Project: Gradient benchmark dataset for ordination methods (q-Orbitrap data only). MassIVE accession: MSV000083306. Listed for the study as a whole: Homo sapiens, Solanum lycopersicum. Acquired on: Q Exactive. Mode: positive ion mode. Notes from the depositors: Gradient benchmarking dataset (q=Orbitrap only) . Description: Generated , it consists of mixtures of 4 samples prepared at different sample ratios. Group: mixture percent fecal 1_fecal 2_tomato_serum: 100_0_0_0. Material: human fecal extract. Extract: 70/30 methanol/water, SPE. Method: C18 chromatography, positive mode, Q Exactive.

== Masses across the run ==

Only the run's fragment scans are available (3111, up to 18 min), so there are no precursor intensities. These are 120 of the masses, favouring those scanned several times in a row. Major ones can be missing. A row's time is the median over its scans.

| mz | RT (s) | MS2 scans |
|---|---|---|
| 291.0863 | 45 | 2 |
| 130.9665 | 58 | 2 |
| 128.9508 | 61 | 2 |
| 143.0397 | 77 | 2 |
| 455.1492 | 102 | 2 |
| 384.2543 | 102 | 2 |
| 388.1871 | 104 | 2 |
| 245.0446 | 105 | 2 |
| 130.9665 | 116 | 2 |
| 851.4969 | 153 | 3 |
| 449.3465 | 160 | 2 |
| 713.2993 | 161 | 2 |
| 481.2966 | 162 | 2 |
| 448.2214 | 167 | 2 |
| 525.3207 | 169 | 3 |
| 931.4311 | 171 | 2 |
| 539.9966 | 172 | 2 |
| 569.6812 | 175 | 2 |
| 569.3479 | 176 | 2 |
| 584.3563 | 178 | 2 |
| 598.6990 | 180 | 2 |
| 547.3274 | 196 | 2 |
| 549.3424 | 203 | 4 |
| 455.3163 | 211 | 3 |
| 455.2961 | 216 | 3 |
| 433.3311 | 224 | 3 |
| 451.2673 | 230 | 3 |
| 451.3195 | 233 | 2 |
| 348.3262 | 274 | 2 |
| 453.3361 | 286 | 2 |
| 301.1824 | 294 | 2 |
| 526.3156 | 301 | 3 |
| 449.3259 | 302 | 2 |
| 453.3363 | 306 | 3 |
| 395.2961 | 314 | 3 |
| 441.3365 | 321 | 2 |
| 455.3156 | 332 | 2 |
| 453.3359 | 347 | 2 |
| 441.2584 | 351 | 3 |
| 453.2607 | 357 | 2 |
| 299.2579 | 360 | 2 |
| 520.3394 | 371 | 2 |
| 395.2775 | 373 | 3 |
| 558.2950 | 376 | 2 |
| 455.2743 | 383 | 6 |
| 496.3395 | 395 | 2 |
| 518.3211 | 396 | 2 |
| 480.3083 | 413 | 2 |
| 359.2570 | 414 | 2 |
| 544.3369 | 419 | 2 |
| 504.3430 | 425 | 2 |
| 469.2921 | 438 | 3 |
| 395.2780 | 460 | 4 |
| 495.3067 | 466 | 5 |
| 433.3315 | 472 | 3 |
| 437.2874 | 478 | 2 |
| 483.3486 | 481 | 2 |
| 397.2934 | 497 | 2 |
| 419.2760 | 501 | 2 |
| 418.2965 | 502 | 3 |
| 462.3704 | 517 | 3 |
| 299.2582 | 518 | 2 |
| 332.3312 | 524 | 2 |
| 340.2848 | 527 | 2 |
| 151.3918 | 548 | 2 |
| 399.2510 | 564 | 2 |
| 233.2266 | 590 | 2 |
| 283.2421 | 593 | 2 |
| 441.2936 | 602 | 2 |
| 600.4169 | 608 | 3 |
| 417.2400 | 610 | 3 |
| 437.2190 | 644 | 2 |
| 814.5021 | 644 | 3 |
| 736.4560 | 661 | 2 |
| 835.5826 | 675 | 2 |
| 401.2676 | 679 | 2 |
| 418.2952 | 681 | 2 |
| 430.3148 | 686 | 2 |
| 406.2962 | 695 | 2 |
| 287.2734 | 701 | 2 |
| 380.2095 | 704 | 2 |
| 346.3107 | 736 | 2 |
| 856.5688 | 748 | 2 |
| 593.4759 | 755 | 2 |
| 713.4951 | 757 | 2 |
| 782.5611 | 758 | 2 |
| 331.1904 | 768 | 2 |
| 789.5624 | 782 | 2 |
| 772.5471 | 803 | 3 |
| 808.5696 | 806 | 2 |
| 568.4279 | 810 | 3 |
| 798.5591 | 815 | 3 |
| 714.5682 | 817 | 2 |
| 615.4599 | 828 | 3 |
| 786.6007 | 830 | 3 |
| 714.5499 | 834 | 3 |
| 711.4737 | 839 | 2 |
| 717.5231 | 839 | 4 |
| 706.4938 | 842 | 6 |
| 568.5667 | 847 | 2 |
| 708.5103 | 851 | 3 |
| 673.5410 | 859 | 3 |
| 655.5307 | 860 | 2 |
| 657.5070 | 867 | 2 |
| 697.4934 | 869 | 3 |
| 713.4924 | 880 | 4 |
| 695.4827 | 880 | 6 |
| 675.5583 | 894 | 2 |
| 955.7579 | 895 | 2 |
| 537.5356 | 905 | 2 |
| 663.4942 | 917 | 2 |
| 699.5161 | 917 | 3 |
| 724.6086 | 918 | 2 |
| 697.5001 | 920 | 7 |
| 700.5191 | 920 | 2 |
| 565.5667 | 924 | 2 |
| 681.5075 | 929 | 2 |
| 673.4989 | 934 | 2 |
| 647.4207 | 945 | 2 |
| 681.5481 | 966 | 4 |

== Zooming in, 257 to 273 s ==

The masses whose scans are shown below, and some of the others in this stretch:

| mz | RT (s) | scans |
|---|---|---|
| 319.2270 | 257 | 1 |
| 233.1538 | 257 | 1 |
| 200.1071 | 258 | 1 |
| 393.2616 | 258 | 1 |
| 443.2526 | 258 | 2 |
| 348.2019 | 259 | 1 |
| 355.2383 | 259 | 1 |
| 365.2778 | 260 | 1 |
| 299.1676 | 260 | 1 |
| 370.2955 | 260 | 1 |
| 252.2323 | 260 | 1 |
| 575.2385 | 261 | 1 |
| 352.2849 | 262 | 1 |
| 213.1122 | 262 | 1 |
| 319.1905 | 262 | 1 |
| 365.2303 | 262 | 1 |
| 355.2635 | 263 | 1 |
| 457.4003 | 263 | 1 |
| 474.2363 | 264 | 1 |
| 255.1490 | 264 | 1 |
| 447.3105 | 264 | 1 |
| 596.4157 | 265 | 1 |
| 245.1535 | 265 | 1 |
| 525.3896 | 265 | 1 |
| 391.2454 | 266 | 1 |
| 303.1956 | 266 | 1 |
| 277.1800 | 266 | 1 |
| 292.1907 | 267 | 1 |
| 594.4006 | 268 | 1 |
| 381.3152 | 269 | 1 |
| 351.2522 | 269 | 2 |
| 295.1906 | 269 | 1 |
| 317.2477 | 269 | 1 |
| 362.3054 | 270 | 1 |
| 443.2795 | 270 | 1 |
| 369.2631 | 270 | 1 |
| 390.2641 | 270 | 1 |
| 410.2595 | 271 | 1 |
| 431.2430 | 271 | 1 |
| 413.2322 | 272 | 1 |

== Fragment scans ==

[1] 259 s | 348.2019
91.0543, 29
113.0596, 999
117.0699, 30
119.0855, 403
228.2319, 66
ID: Tentative composition C16H30NO7+. Confidence 0.79.
Peak assignments: 113.0596 = C6H9O2+; 119.0855 = C9H11+

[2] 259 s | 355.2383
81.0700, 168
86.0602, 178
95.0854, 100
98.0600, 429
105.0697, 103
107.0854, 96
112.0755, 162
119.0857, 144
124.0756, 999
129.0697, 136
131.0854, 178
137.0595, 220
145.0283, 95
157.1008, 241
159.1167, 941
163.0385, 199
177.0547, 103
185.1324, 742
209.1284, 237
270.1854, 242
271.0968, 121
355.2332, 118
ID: Tentative composition C22H31N2O2+. A better scan would help confirm this. Confidence 0.76.
Peak assignments: 81.0700 = C6H9+; 86.0602 = C4H8NO+; 95.0854 = C7H11+; 98.0600 = C5H8NO+; 105.0697 = C8H9+; 107.0854 = C8H11+; 112.0755 = C6H10NO+; 119.0857 = C9H11+; 124.0756 = C7H10NO+; 129.0697 = C10H9+; 131.0854 = C10H11+; 137.0595 = C8H9O2+; 145.0283 = C9H5O2+; 157.1008 = C12H13+; 159.1167 = C12H15+; 185.1324 = C14H17+; 209.1284 = C11H17N2O2+; 270.1854 = C18H24NO+

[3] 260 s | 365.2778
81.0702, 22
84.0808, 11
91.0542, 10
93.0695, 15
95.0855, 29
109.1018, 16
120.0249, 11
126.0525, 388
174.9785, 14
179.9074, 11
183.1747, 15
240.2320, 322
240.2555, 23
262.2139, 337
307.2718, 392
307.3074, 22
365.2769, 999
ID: [M+Na]+ of C19H38N2O3; a weak lead is Lauramidopropyl betaine, CCCCCCCCCCCC(=O)NCCC[N+](C)(C)CC(=O)[O-] or something close to it. Confidence 0.70.
Peak assignments: 81.0702 = C6H9+; 95.0855 = C7H11+; 109.1018 = C8H13+; 126.0525 = C4H9NNaO2+; 240.2320 = C15H30NO+; 262.2139 = C15H29NNaO+; 307.2718 = C17H36N2NaO+; 365.2769 = precursor

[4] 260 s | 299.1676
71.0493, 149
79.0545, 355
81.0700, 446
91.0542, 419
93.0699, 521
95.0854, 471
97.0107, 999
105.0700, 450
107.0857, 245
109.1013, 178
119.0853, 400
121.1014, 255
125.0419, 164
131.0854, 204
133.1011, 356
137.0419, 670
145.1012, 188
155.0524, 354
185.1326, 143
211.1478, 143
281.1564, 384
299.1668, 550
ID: Tentative composition C16H27O3S+. Confidence 0.53.
Peak assignments: 71.0493 = C4H7O+; 79.0545 = C6H7+; 81.0700 = C6H9+; 91.0542 = C7H7+; 93.0699 = C7H9+; 95.0854 = C7H11+; 97.0107 = C5H5S+; 105.0700 = C8H9+; 107.0857 = C8H11+; 109.1013 = C8H13+; 119.0853 = C9H11+; 125.0419 = C7H9S+; 131.0854 = C10H11+; 137.0419 = C8H9S+; 145.1012 = C11H13+; 155.0524 = C8H11OS+; 185.1326 = C14H17+; 211.1478 = C16H19+; 281.1564 = C16H25O2S+; 299.1668 = precursor

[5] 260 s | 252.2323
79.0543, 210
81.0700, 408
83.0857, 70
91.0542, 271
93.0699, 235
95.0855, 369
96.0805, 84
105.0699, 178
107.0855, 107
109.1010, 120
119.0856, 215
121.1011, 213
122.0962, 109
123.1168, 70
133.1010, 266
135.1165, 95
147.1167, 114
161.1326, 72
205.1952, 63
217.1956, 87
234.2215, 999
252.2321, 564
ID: Composition C16H30NO+; not identified further. Confidence 1.00.
Peak assignments: 79.0543 = C6H7+; 81.0700 = C6H9+; 83.0857 = C6H11+; 91.0542 = C7H7+; 93.0699 = C7H9+; 95.0855 = C7H11+; 96.0805 = C6H10N+; 105.0699 = C8H9+; 107.0855 = C8H11+; 109.1010 = C8H13+; 119.0856 = C9H11+; 122.0962 = C8H12N+; 205.1952 = C15H25+; 217.1956 = C16H25+; 234.2215 = C16H28N+; 252.2321 = precursor

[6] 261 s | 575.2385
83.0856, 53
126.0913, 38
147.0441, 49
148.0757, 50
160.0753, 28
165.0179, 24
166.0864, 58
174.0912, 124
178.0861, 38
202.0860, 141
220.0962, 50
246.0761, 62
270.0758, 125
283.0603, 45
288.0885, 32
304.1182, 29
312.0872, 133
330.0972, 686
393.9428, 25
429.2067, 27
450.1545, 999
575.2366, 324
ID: Fragments with one fitting formula: 166.0864 C9H12NO2+, 83.0856 C6H11+. Tentative formulas, best first: C32H35N2O8+, score 0.32.

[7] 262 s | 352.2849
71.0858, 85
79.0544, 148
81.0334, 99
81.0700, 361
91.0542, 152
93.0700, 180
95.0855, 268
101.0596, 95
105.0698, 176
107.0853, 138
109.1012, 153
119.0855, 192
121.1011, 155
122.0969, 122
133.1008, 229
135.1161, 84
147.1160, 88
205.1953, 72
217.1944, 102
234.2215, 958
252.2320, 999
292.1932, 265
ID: Composition C21H38NO3+; not identified further. Confidence 0.98.
Peak assignments: 71.0858 = C5H11+; 79.0544 = C6H7+; 81.0334 = C5H5O+; 81.0700 = C6H9+; 91.0542 = C7H7+; 93.0700 = C7H9+; 95.0855 = C7H11+; 101.0596 = C5H9O2+; 105.0698 = C8H9+; 107.0853 = C8H11+; 109.1012 = C8H13+; 119.0855 = C9H11+; 122.0969 = C8H12N+; 147.1160 = C11H15+; 205.1953 = C15H25+; 217.1944 = C16H25+; 234.2215 = C16H28N+; 252.2320 = C16H30NO+

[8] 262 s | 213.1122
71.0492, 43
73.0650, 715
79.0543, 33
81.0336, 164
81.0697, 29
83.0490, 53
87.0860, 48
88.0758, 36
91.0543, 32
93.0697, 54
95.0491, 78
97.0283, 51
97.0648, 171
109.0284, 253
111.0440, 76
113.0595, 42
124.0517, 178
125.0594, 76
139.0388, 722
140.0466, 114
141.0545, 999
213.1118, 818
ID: Likely formula C11H16O4 ([M+H]+, ion C11H17O4+). Confidence 0.84.
Peak assignments: 71.0492 = C4H7O+; 73.0650 = C4H9O+; 81.0336 = C5H5O+; 83.0490 = C5H7O+; 93.0697 = C7H9+; 95.0491 = C6H7O+; 97.0283 = C5H5O2+; 97.0648 = C6H9O+; 109.0284 = C6H5O2+; 111.0440 = C6H7O2+; 113.0595 = C6H9O2+; 124.0517 = C7H8O2+•; 125.0594 = C7H9O2+; 139.0388 = C7H7O3+; 140.0466 = C7H8O3+•; 141.0545 = C7H9O3+; 213.1118 = precursor

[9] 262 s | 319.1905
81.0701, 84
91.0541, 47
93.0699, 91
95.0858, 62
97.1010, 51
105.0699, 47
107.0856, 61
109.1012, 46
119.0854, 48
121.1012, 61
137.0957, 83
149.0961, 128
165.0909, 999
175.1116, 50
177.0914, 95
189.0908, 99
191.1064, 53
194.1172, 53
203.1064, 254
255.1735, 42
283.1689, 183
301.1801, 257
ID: Composition C19H27O4+; not identified further. Confidence 1.00.
Peak assignments: 81.0701 = C6H9+; 91.0541 = C7H7+; 93.0699 = C7H9+; 95.0858 = C7H11+; 97.1010 = C7H13+; 105.0699 = C8H9+; 107.0856 = C8H11+; 109.1012 = C8H13+; 119.0854 = C9H11+; 137.0957 = C9H13O+; 149.0961 = C10H13O+; 165.0909 = C10H13O2+; 175.1116 = C12H15O+; 177.0914 = C11H13O2+; 189.0908 = C12H13O2+; 191.1064 = C12H15O2+; 203.1064 = C13H15O2+; 255.1735 = C18H23O+; 283.1689 = C19H23O2+; 301.1801 = C19H25O3+

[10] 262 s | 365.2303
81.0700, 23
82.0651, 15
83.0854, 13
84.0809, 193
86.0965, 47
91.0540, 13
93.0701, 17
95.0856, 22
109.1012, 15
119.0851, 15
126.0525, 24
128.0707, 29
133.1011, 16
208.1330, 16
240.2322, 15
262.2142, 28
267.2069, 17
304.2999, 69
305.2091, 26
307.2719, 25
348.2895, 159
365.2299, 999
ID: Neutral losses: C2H4O2 to 305.2091. Fragments with one fitting formula: 128.0707 C6H10NO2+, 119.0851 C9H11+, 109.1012 C8H13+, 95.0856 C7H11+, 93.0701 C7H9+, 91.0540 C7H7+, 86.0965 C5H12N+, 84.0809 C5H10N+, 83.0854 C6H11+, 82.0651 C5H8N+, 81.0700 C6H9+. Commonly read as 86.0965 (leucine or isoleucine immonium), 84.0809 (lysine or pipecolate immonium), though other structures fit.

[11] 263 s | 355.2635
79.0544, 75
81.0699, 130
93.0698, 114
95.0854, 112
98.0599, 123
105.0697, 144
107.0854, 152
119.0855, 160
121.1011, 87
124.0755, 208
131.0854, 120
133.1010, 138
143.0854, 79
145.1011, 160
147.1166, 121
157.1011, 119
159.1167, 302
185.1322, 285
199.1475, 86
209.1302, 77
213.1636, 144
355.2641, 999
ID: Likely formula C24H38O4 ([M+H-2H2O]+, ion C24H35O2+). Confidence 0.71. Likely class: Steroids and steroid derivatives.
Possible structures for C24H38O4 [M+H-2H2O]+ (probability): 0.10 Apocholic acid, CC(CCC(=O)O)C1CCC2=C3CCC4CC(O)CCC4(C)C3CC(O)C21C; 0.07 7alpha,12alpha-Dihydroxy-5beta-chol-3-en-24-oic Acid, CC(CCC(=O)O)C1CCC2C3C(O)CC4C=CCCC4(C)C3CC(O)C12C; 0.05 7alpha-hydroxy-3-oxo-5beta-cholan-24-oate, CC(CCC(=O)O)C1CCC2C3C(O)CC4CC(=O)CCC4(C)C3CCC12C; 0.78 something else
Peak assignments: 79.0544 = C6H7+; 81.0699 = C6H9+; 93.0698 = C7H9+; 95.0854 = C7H11+; 105.0697 = C8H9+; 107.0854 = C8H11+; 119.0855 = C9H11+; 131.0854 = C10H11+; 143.0854 = C11H11+; 145.1011 = C11H13+; 147.1166 = C11H15+; 157.1011 = C12H13+; 159.1167 = C12H15+; 185.1322 = C14H17+; 199.1475 = C15H19+; 213.1636 = C16H21+; 355.2641 = precursor

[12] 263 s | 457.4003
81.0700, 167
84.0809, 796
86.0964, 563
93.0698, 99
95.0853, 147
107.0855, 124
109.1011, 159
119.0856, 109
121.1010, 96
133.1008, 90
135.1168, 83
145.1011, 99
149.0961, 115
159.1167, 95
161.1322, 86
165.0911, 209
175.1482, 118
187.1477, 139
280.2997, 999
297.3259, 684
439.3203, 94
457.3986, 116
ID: Tentative formulas, best first: C26H53N2O4+, score 0.64. The first would be C26H52N2O4 as [M+H]+. If C26H53N2O4+: fragment formulas: 297.3259 C19H41N2+, 280.2997 C19H38N+, 187.1477 C14H19+, 175.1482 C13H19+, 165.0911 C10H13O2+, 161.1322 C12H17+, 159.1167 C12H15+, 149.0961 C10H13O+, 145.1011 C11H13+, 119.0856 C9H11+, 109.1011 C8H13+, 107.0855 C8H11+, 95.0853 C7H11+, 93.0698 C7H9+, 86.0964 C5H12N+, 84.0809 C5H10N+, 81.0700 C6H9+.

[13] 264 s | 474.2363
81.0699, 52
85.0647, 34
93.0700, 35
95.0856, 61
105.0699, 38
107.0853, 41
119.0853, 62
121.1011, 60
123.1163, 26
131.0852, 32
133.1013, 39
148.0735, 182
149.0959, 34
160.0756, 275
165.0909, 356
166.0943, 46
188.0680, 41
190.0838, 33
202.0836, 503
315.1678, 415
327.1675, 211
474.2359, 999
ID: Fragments with one fitting formula: 149.0959 C10H13O+, 131.0852 C10H11+, 119.0853 C9H11+, 107.0853 C8H11+, 105.0699 C8H9+, 95.0856 C7H11+, 93.0700 C7H9+, 85.0647 C5H9O+, 81.0699 C6H9+. Tentative formulas, best first: C26H33N3NaO4+, score 0.09.

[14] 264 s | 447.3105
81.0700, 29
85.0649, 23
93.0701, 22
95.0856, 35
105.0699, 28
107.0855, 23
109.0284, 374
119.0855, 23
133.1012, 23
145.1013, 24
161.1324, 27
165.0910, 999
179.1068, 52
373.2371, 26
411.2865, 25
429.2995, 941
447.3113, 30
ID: Composition C27H43O5+; not identified further. Confidence 0.99.
Peak assignments: 109.0284 = C6H5O2+; 165.0910 = C10H13O2+; 179.1068 = C11H15O2+; 429.2995 = C27H41O4+; 447.3113 = precursor

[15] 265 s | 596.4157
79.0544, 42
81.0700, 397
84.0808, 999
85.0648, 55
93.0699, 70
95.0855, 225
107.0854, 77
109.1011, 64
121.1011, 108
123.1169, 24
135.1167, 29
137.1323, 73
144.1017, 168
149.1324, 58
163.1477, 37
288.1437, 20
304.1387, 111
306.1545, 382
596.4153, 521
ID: Tentative formulas, best first: C33H58NO8+, score 0.84. If C33H58NO8+: assigned product ions: 306.1545 C13H24NO7+, 304.1387 C13H22NO7+, 149.1324 C11H17+, 144.1017 C7H14NO2+, 137.1323 C10H17+, 109.1011 C8H13+, 107.0854 C8H11+, 95.0855 C7H11+, 93.0699 C7H9+, 85.0648 C5H9O+, 84.0808 C5H10N+, 81.0700 C6H9+, 79.0544 C6H7+.

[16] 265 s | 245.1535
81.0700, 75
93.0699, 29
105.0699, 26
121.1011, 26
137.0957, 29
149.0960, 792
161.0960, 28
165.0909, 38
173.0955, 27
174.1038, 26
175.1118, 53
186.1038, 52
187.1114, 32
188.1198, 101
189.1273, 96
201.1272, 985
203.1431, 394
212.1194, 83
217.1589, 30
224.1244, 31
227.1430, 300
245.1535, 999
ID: Composition C16H21O2+; not identified further. Confidence 1.00. Likely class: Benzopyrans.
Peak assignments: 81.0700 = C6H9+; 149.0960 = C10H13O+; 175.1118 = C12H15O+; 188.1198 = C13H16O+•; 189.1273 = C13H17O+; 201.1272 = C14H17O+; 203.1431 = C14H19O+; 227.1430 = C16H19O+; 245.1535 = precursor

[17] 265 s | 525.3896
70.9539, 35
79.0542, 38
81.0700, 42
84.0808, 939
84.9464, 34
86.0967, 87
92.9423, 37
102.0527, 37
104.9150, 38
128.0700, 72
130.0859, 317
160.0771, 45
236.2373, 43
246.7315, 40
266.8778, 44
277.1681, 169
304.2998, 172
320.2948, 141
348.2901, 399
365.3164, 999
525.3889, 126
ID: Tentative formulas, best first: C29H53N2O6+, score 0.76. If C29H53N2O6+: assigned product ions: 365.3164 C22H41N2O2+, 348.2901 C22H38NO2+, 320.2948 C21H38NO+, 304.2998 C21H38N+, 236.2373 C16H30N+, 130.0859 C6H12NO2+, 128.0700 C6H10NO2+, 86.0967 C5H12N+, 84.0808 C5H10N+, 81.0700 C6H9+.

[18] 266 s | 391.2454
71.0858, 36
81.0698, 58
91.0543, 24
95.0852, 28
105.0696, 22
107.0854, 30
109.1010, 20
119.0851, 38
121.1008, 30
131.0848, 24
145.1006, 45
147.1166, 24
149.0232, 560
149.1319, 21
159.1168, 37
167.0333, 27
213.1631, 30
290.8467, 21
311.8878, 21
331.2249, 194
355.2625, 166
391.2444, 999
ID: Tentative composition C21H36NaO5+. A better scan would help confirm this. Confidence 0.85.
Peak assignments: 71.0858 = C5H11+; 81.0698 = C6H9+; 91.0543 = C7H7+; 95.0852 = C7H11+; 105.0696 = C8H9+; 107.0854 = C8H11+; 119.0851 = C9H11+; 131.0848 = C10H11+; 145.1006 = C11H13+; 147.1166 = C11H15+; 149.0232 = C8H5O3+; 159.1168 = C12H15+; 167.0333 = C8H7O4+; 213.1631 = C16H21+; 331.2249 = C19H32NaO3+; 391.2444 = precursor

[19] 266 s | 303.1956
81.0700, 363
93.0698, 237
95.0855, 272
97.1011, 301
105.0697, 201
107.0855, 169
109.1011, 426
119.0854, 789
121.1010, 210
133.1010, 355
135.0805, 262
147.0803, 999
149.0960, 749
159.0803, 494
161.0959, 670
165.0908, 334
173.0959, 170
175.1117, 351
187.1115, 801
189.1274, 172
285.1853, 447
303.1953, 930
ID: Composition C19H27O3+; not identified further. Confidence 1.00.
Peak assignments: 81.0700 = C6H9+; 93.0698 = C7H9+; 95.0855 = C7H11+; 97.1011 = C7H13+; 105.0697 = C8H9+; 107.0855 = C8H11+; 109.1011 = C8H13+; 119.0854 = C9H11+; 135.0805 = C9H11O+; 147.0803 = C10H11O+; 149.0960 = C10H13O+; 159.0803 = C11H11O+; 161.0959 = C11H13O+; 165.0908 = C10H13O2+; 173.0959 = C12H13O+; 175.1117 = C12H15O+; 187.1115 = C13H15O+; 189.1274 = C13H17O+; 285.1853 = C19H25O2+; 303.1953 = precursor

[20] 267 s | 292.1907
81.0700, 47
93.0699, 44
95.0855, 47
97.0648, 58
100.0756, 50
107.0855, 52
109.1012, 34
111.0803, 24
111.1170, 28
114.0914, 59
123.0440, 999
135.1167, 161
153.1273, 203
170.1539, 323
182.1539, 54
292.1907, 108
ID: [M+H]+ of C17H25NO3; a weak lead is N-[(3,4-dihydroxyphenyl)methyl]-8-methylnon-6-enamide, CC(C)C=CCCCCC(=O)NCc1ccc(O)c(O)c1 or something close to it. Confidence 0.52.
Possible structures for C17H25NO3 [M+H]+ (probability): 0.37 N-[(3,4-dihydroxyphenyl)methyl]-8-methylnon-6-enamide, CC(C)C=CCCCCC(=O)NCc1ccc(O)c(O)c1; 0.63 something else
Peak assignments: 81.0700 = C6H9+; 93.0699 = C7H9+; 95.0855 = C7H11+; 97.0648 = C6H9O+; 100.0756 = C5H10NO+; 107.0855 = C8H11+; 114.0914 = C6H12NO+; 123.0440 = C7H7O2+; 153.1273 = C10H17O+; 170.1539 = C10H20NO+; 182.1539 = C11H20NO+; 292.1907 = precursor

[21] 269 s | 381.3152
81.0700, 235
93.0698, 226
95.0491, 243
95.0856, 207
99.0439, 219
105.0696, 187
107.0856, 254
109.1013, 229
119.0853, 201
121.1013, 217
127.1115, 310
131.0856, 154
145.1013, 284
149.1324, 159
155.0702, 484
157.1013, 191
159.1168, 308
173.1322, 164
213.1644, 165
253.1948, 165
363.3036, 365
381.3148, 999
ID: Composition C27H41O+; not identified further. Confidence 1.00. Likely class: Steroids and steroid derivatives.
Peak assignments: 81.0700 = C6H9+; 93.0698 = C7H9+; 95.0491 = C6H7O+; 95.0856 = C7H11+; 105.0696 = C8H9+; 107.0856 = C8H11+; 109.1013 = C8H13+; 119.0853 = C9H11+; 127.1115 = C8H15O+; 131.0856 = C10H11+; 145.1013 = C11H13+; 149.1324 = C11H17+; 157.1013 = C12H13+; 159.1168 = C12H15+; 173.1322 = C13H17+; 213.1644 = C16H21+; 253.1948 = C19H25+; 363.3036 = C27H39+; 381.3148 = precursor

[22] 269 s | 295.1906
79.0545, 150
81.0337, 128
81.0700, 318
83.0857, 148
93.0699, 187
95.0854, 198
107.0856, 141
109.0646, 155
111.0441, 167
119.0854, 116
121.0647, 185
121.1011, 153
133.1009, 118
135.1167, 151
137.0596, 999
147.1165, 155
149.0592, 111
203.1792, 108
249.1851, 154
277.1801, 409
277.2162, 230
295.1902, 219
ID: Composition C17H27O4+; not identified further. Confidence 0.99.
Peak assignments: 79.0545 = C6H7+; 81.0337 = C5H5O+; 81.0700 = C6H9+; 83.0857 = C6H11+; 93.0699 = C7H9+; 95.0854 = C7H11+; 107.0856 = C8H11+; 109.0646 = C7H9O+; 111.0441 = C6H7O2+; 119.0854 = C9H11+; 121.0647 = C8H9O+; 137.0596 = C8H9O2+; 147.1165 = C11H15+; 149.0592 = C9H9O2+; 203.1792 = C15H23+; 249.1851 = C16H25O2+; 277.1801 = C17H25O3+; 295.1902 = precursor

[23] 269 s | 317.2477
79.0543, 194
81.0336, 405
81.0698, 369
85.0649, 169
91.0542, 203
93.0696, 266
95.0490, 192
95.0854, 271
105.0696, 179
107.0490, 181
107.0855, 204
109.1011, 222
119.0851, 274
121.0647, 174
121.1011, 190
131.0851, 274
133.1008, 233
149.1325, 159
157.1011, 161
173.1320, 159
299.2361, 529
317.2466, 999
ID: Composition C21H33O2+; not identified further. A better scan would help confirm this. Confidence 0.93.
Peak assignments: 79.0543 = C6H7+; 81.0336 = C5H5O+; 81.0698 = C6H9+; 85.0649 = C5H9O+; 91.0542 = C7H7+; 93.0696 = C7H9+; 95.0490 = C6H7O+; 95.0854 = C7H11+; 105.0696 = C8H9+; 107.0490 = C7H7O+; 107.0855 = C8H11+; 109.1011 = C8H13+; 119.0851 = C9H11+; 121.0647 = C8H9O+; 131.0851 = C10H11+; 149.1325 = C11H17+; 157.1011 = C12H13+; 173.1320 = C13H17+; 299.2361 = C21H31O+; 317.2466 = precursor

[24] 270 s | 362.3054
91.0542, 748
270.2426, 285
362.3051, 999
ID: Composition C23H40NO2+; not identified further. Confidence 0.99.
Peak assignments: 91.0542 = C7H7+; 270.2426 = C16H32NO2+; 362.3051 = precursor

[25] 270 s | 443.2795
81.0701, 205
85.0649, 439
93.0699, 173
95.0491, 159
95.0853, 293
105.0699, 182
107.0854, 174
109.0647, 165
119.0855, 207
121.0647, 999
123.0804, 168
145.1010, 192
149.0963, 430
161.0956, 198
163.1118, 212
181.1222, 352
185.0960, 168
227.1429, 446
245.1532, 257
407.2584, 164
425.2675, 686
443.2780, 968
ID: Composition C27H39O5+; not identified further. Confidence 0.99.
Peak assignments: 81.0701 = C6H9+; 85.0649 = C5H9O+; 93.0699 = C7H9+; 95.0491 = C6H7O+; 95.0853 = C7H11+; 105.0699 = C8H9+; 107.0854 = C8H11+; 109.0647 = C7H9O+; 119.0855 = C9H11+; 121.0647 = C8H9O+; 123.0804 = C8H11O+; 145.1010 = C11H13+; 149.0963 = C10H13O+; 161.0956 = C11H13O+; 163.1118 = C11H15O+; 181.1222 = C11H17O2+; 185.0960 = C13H13O+; 227.1429 = C16H19O+; 245.1532 = C16H21O2+; 407.2584 = C27H35O3+; 425.2675 = C27H37O4+; 443.2780 = precursor

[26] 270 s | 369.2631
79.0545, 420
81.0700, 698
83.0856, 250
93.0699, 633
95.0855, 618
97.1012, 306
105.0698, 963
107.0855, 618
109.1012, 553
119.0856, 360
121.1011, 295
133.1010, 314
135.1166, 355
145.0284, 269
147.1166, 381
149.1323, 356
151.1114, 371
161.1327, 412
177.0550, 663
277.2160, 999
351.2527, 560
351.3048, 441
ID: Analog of MG 18:3; mass difference +15.9949, +O. Formula C21H36O5, [M+H]+. The formula is firmer than the structure.
Peak assignments: 79.0545 = C6H7+; 81.0700 = C6H9+; 83.0856 = C6H11+; 93.0699 = C7H9+; 95.0855 = C7H11+; 97.1012 = C7H13+; 105.0698 = C8H9+; 107.0855 = C8H11+; 109.1012 = C8H13+; 119.0856 = C9H11+; 147.1166 = C11H15+; 149.1323 = C11H17+; 151.1114 = C10H15O+; 161.1327 = C12H17+; 277.2160 = C18H29O2+

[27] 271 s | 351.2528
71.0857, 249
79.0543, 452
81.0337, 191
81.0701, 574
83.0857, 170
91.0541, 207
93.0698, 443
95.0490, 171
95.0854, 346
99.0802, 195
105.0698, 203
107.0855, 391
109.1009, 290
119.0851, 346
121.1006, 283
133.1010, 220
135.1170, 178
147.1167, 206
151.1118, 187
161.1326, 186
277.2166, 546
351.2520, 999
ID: Composition C21H35O4+; not identified further. Confidence 1.00.
Peak assignments: 71.0857 = C5H11+; 79.0543 = C6H7+; 81.0337 = C5H5O+; 81.0701 = C6H9+; 83.0857 = C6H11+; 91.0541 = C7H7+; 93.0698 = C7H9+; 95.0490 = C6H7O+; 95.0854 = C7H11+; 99.0802 = C6H11O+; 105.0698 = C8H9+; 107.0855 = C8H11+; 109.1009 = C8H13+; 119.0851 = C9H11+; 147.1167 = C11H15+; 151.1118 = C10H15O+; 161.1326 = C12H17+; 277.2166 = C18H29O2+; 351.2520 = precursor

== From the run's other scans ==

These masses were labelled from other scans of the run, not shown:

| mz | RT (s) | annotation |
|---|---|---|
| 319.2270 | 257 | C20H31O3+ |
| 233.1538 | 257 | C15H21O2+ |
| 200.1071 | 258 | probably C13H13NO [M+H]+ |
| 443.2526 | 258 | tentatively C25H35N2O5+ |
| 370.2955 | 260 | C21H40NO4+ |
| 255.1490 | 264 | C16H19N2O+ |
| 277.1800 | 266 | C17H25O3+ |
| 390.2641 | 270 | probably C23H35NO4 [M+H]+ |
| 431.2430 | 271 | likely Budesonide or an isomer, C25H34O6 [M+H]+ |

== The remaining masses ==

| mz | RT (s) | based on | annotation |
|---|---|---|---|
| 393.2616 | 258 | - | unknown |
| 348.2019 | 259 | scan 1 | tentatively C16H30NO7+ |
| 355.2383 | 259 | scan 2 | tentatively C22H31N2O2+ |
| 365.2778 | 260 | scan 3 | tentatively Lauramidopropyl betaine or an isomer, C19H38N2O3 [M+Na]+, usually a lab contaminant |
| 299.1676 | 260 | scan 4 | tentatively C16H27O3S+ |
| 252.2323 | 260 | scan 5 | C16H30NO+ |
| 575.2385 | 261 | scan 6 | unknown |
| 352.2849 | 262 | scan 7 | C21H38NO3+ |
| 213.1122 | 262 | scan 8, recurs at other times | probably C11H16O4 [M+H]+ (perhaps background, or a peak's tail) |
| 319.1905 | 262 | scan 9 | C19H27O4+ |
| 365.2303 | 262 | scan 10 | unknown |
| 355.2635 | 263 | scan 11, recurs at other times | probably C24H38O4 [M+H-2H2O]+ (perhaps background, or a peak's tail) |
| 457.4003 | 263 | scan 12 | unknown |
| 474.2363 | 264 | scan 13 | unknown |
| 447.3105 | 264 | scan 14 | C27H43O5+ |
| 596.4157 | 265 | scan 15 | unknown |
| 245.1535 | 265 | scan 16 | C16H21O2+ |
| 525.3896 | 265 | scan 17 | unknown |
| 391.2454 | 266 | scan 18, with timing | probably [M+Na]+ of the molecule that gives 369.2631 (C21H36O5) |
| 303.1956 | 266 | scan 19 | C19H27O3+ |
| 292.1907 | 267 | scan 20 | tentatively N-[(3,4-dihydroxyphenyl)methyl]-8-methylnon-6-enamide or an isomer, C17H25NO3 [M+H]+ |
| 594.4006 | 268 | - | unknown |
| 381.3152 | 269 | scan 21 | C27H41O+ |
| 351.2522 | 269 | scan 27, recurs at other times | C21H35O4+ (perhaps background, or a peak's tail) |
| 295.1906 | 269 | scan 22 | C17H27O4+ |
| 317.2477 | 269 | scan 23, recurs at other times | probably C21H33O2+ (perhaps background, or a peak's tail) |
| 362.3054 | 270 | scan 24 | C23H40NO2+ |
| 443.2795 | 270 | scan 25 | C27H39O5+ |
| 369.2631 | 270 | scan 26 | probably C21H36O5 [M+H]+ |
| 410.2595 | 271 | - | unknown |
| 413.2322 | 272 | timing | probably [M+H-H2O]+ of the molecule that gives 431.2430 (likely Budesonide or an isomer) |

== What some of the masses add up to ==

- At 270 s, 2 masses probably come from one molecule, C21H36O5: 369.2631 [M+H]+ and 391.2454 [M+Na]+.
- At 271 s, 2 masses probably come from one molecule, likely Budesonide or an isomer (C25H34O6): 431.2430 [M+H]+ and 413.2322 [M+H-H2O]+.